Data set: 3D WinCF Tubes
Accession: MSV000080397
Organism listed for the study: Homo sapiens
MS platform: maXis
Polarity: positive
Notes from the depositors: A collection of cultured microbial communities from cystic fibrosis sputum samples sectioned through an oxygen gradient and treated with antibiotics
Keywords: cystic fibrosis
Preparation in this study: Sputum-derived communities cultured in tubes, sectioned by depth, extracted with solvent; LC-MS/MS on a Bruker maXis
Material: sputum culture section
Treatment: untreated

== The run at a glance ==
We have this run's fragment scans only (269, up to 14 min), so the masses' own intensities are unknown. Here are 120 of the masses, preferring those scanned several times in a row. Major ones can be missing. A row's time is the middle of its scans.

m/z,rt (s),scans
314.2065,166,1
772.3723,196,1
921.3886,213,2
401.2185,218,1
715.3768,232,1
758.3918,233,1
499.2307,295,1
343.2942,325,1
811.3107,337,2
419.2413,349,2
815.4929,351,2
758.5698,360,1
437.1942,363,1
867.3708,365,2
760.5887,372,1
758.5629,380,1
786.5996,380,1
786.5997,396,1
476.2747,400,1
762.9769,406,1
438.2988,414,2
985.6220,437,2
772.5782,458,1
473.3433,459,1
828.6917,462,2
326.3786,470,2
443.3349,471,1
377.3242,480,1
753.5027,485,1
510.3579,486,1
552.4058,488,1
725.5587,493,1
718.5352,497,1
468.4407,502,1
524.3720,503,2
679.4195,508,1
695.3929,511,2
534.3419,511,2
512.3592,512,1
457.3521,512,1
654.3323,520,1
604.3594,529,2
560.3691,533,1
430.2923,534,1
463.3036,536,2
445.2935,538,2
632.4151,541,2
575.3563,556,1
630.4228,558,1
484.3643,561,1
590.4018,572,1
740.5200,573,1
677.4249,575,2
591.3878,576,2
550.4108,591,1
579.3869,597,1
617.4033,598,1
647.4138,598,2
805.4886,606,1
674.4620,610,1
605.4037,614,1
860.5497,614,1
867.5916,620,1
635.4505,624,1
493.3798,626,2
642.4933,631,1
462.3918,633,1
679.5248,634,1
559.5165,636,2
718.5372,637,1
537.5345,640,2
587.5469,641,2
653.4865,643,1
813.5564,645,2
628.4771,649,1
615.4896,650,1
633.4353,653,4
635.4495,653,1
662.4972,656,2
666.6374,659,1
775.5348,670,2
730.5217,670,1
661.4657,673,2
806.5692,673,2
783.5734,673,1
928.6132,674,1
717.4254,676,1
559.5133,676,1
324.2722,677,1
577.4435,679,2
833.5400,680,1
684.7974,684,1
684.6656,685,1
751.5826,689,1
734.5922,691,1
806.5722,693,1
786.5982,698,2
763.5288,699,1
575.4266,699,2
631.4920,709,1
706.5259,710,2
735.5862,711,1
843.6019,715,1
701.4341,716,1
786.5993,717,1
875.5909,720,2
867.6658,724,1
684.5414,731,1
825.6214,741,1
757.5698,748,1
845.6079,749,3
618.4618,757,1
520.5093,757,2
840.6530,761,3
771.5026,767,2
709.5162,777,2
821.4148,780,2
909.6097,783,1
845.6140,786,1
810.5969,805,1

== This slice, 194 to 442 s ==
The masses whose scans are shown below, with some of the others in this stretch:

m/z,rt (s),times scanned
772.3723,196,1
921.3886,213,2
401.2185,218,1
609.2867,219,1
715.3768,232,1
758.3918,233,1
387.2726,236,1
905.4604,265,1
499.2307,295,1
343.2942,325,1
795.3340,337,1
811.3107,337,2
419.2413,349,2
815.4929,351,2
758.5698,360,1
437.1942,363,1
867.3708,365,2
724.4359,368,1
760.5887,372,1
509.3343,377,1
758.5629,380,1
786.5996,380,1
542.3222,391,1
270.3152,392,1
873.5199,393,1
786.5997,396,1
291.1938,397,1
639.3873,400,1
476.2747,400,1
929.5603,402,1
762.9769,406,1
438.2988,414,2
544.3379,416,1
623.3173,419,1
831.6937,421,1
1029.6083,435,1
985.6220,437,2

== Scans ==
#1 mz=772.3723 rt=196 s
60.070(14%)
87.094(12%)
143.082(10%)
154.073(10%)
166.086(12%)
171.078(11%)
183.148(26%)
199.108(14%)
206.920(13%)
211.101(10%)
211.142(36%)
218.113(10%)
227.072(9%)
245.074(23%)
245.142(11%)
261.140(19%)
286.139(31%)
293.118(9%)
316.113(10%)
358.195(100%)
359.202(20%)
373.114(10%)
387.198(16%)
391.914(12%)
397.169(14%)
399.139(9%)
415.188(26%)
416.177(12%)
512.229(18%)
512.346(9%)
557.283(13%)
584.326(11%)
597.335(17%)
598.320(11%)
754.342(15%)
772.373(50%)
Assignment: Likely formula C33H53N7O14 ([M+H]+, ion C33H54N7O14+). Likely class: Polypeptides. This scan alone may not settle the call.
Peaks:
- 772.373: precursor
- 211.142: C11H19N2O2+
- 199.108: C9H15N2O3+
- 183.148: C10H19N2O+
- 166.086: C9H12NO2+
- 143.082: C6H11N2O2+

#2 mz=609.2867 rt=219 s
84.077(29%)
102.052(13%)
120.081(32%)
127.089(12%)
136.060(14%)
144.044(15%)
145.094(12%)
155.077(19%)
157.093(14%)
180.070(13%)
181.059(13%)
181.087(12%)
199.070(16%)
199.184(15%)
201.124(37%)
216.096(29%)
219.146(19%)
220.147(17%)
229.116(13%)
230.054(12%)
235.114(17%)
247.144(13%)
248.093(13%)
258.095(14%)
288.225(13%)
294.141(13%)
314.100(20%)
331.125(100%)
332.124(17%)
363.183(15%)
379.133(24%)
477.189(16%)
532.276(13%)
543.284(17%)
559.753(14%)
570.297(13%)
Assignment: Low-mass fragments fit 120.081 C8H10N+. Often a marker: 120.081 (phenylalanine immonium); isomers are possible. No formula scored well. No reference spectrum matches.

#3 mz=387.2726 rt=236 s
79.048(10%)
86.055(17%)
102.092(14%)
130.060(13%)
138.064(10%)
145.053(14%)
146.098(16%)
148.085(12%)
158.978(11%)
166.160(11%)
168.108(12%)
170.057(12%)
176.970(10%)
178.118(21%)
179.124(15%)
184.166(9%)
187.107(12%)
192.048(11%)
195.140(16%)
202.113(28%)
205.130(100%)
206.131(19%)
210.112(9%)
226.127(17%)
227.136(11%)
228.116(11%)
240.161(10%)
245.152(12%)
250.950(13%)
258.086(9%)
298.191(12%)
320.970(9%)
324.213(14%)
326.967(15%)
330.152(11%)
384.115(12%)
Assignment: The ion is C20H36N4NaO2+. This scan alone may not settle the call.

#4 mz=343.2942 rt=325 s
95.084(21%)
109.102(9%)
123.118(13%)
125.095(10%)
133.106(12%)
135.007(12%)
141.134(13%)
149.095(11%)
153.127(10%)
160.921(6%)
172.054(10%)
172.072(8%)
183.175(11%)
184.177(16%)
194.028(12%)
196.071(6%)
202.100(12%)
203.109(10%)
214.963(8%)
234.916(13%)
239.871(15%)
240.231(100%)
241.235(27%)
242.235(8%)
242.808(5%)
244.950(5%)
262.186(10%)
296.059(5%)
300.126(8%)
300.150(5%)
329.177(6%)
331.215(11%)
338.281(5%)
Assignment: The ion is C19H39N2O3+.

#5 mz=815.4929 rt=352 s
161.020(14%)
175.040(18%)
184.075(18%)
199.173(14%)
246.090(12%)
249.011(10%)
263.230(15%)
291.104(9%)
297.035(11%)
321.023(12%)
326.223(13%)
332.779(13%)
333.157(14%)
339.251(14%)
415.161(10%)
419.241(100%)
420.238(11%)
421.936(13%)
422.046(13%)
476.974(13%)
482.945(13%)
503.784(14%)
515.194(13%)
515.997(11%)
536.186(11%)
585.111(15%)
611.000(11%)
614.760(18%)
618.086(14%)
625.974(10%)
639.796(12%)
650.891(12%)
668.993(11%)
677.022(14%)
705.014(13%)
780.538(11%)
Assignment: Tentative composition C44H72NaO12+.

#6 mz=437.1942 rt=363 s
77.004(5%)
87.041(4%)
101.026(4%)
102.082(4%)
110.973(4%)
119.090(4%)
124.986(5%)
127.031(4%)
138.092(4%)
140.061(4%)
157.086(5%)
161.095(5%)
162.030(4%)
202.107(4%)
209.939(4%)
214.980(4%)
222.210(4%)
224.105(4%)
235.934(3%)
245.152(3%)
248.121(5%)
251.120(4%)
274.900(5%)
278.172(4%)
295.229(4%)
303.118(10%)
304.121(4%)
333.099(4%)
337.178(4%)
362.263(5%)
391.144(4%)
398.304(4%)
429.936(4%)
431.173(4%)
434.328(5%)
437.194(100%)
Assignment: Tentative composition C24H30NaO6+. This scan alone may not settle the call.

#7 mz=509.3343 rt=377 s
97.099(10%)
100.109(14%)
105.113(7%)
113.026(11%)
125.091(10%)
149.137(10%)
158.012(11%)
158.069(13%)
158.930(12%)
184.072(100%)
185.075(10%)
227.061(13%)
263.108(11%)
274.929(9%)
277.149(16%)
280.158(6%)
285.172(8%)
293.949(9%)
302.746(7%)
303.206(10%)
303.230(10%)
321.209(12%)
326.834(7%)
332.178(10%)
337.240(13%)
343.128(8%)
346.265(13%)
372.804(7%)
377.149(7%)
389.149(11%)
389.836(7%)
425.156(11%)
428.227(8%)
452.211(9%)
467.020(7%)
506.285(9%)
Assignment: Tentative composition C24H50N2O7P+. This scan alone may not settle the call.
Peaks:
- 303.206: C16H32O3P+
Structure candidates for C24H49N2O7P [M+H]+, most likely first:
- CCCCCCCCCCCCCCCC(=O)NC(COP(=O)([O-])OCC[N+](C)(C)C)C(=O)O: 24%
- not listed: 76%

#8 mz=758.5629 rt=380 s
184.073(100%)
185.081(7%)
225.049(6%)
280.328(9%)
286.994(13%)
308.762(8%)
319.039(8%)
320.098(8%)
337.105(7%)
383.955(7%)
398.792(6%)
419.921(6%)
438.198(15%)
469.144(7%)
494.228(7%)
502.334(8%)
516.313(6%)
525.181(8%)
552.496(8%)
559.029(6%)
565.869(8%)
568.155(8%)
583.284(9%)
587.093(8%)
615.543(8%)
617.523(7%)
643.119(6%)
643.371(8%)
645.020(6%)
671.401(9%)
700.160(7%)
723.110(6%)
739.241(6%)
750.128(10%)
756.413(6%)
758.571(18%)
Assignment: Likely the lipid PC 34:2 (C42H80NO8P, [M+H]+). This scan alone may not settle the call.
Peaks:
- 758.571: precursor
- 617.523: C36H74O5P+
- 615.543: C37H76O4P+
- 552.496: C34H66NO4+
- 185.081: C9H13O4+

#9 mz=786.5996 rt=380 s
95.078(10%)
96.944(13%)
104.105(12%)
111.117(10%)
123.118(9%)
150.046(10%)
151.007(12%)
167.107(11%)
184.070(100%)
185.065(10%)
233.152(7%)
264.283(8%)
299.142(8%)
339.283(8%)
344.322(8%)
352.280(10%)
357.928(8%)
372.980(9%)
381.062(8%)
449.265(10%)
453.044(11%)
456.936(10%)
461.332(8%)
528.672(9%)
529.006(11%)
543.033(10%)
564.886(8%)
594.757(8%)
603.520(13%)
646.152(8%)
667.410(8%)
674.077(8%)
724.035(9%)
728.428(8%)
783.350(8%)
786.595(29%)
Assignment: Tentative composition C44H85NO8P+.

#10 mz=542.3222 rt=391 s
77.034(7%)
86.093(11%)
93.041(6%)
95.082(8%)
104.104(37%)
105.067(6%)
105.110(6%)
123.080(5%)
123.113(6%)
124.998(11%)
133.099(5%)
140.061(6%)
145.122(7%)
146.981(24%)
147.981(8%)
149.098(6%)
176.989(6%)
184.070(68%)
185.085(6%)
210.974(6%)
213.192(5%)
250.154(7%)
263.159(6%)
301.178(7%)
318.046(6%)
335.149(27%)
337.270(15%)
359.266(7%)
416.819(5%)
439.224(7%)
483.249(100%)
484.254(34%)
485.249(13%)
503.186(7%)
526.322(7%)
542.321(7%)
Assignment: Likely the lipid LPC 18:2 (C26H50NO7P, [M+Na]+).
Peaks:
- 542.321: precursor
- 483.249: C23H41NaO7P+ (C3H9N lost)
- 359.266: C18H41NaO3P+
- 263.159: C14H24NaO3+
- 146.981: C2H5NaO4P+
- 145.122: C8H17O2+
- 123.080: C8H11O+

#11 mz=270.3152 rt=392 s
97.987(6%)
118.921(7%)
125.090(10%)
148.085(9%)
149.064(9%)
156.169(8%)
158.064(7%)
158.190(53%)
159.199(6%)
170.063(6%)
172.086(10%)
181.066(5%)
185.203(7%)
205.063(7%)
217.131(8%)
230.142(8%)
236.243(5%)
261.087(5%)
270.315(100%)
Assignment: Tentative composition C18H40N+.

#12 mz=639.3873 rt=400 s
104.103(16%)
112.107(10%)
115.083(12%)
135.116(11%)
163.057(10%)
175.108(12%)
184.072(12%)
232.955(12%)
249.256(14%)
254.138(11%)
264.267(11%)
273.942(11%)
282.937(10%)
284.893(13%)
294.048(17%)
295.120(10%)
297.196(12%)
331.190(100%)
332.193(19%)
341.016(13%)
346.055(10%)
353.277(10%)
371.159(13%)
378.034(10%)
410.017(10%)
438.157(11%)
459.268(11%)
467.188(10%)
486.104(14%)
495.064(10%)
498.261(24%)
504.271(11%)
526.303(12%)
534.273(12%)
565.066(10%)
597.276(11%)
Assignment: Tentative composition C36H56NaO8+.

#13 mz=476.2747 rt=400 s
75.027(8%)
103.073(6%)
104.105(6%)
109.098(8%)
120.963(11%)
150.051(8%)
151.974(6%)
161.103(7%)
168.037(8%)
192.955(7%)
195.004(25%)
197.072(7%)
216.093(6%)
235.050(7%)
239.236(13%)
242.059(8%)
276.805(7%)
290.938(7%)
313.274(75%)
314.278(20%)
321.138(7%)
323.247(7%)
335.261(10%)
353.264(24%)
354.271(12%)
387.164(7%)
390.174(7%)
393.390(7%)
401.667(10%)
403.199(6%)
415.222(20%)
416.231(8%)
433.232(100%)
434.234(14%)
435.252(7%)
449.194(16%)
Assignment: Likely the lipid LPE 16:0 (C21H44NO7P, [M+Na]+).
Peaks:
- 435.252: C21H40O7P+
- 433.232: C19H39NaO7P+ (C2H5N lost)
- 415.222: C19H37NaO6P+ (C2H7NO lost)
- 353.264: C19H38NaO4+
- 313.274: C19H37O3+
- 239.236: C16H31O+
- 151.974: C2H3NO5P+

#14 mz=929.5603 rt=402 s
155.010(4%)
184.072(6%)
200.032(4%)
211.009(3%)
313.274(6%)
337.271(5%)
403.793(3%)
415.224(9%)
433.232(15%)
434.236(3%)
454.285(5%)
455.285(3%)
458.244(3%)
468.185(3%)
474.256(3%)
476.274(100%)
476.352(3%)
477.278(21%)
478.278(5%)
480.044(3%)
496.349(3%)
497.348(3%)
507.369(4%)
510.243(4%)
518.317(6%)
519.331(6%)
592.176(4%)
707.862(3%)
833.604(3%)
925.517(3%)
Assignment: Appears at about the same time as scan 13, and together they fit one molecule, C21H44NO7P, as [M+Na]+ there and [2M+Na]+ here. So this ion is probably C42H88N2NaO14P2+.

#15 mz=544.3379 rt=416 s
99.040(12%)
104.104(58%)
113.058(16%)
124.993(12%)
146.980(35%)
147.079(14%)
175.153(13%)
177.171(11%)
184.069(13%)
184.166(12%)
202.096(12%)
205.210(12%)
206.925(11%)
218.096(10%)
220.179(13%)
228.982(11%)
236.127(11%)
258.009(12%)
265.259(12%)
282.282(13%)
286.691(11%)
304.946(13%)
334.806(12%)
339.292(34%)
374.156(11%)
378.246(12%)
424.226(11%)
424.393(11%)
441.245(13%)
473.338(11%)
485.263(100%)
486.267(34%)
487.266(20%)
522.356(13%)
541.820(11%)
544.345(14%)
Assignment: A weak lead: LPC 18:1, C26H52NO7P, [M+Na]+.

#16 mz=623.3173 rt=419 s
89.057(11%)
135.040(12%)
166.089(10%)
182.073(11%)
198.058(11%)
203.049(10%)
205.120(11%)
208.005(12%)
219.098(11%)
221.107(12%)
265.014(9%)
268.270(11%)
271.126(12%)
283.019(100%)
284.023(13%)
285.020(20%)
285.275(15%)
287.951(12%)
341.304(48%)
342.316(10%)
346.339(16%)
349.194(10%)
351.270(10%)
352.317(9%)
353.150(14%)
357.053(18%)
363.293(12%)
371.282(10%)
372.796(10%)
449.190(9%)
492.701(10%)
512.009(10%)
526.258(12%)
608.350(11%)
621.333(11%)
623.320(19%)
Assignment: Likely the lipid PI O-18:0 (C27H53O12P, [M+Na]+).
Peaks:
- 623.320: precursor
- 449.190: C18H35NaO9P+
- 357.053: C9H19NaO11P+
- 351.270: C25H35O+
- 341.304: C21H41O3+
- 205.120: C11H18NaO2+

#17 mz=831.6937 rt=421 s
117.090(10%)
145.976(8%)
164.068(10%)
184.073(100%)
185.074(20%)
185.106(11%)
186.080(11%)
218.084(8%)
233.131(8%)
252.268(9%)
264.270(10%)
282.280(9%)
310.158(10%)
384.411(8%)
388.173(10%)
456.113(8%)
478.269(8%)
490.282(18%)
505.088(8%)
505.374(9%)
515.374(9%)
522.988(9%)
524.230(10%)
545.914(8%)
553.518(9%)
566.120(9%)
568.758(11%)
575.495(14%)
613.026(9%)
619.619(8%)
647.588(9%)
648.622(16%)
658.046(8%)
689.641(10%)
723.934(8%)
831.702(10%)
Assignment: A weak lead: SM 42:0;O4, C47H97N2O8P, [M+H-H2O]+.
Peaks:
- 619.619: C45H79+
- 505.374: C26H54N2O5P+
- 282.280: C18H36NO+
- 252.268: C17H34N+
- 117.090: C6H13O2+

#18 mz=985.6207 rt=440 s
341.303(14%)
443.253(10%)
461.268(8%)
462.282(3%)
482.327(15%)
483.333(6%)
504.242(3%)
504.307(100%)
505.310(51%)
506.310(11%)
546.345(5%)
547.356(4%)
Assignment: Tentative composition C46H96N2NaO14P2+.

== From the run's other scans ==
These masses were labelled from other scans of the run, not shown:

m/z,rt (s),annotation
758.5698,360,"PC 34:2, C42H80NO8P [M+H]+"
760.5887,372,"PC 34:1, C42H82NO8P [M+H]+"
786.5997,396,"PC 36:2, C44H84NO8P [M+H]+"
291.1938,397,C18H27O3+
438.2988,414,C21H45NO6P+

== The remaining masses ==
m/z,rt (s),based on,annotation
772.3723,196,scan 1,probably C33H53N7O14 [M+H]+
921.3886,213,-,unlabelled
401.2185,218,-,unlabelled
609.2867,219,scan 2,unlabelled
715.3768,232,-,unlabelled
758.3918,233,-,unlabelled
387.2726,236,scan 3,probably C20H36N4NaO2+
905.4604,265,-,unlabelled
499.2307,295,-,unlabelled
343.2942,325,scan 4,probably C19H39N2O3+
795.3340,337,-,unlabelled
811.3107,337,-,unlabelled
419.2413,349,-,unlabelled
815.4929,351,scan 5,tentatively C44H72NaO12+
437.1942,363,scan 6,tentatively C24H30NaO6+
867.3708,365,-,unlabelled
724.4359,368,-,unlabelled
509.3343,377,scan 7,tentatively C24H50N2O7P+
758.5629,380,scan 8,"likely PC 34:2, C42H80NO8P [M+H]+"
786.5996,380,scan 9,tentatively C44H85NO8P+
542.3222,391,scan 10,"likely LPC 18:2, C26H50NO7P [M+Na]+"
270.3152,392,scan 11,tentatively C18H40N+
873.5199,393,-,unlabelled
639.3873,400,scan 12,tentatively C36H56NaO8+
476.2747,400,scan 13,"likely LPE 16:0, C21H44NO7P [M+Na]+"
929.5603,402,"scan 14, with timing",probably [2M+Na]+ of the molecule that gives 476.2747 (likely LPE 16:0)
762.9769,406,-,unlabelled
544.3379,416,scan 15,"tentatively LPC 18:1, C26H52NO7P [M+Na]+"
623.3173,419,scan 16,"likely PI O-18:0, C27H53O12P [M+Na]+"
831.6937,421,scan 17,"tentatively SM 42:0;O4, C47H97N2O8P [M+H-H2O]+"
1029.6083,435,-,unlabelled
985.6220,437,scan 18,tentatively C46H96N2NaO14P2+

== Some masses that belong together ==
- At 400 s, 2 masses probably come from one molecule, likely LPE 16:0 (C21H44NO7P): 476.2747 [M+Na]+ and 929.5603 [2M+Na]+.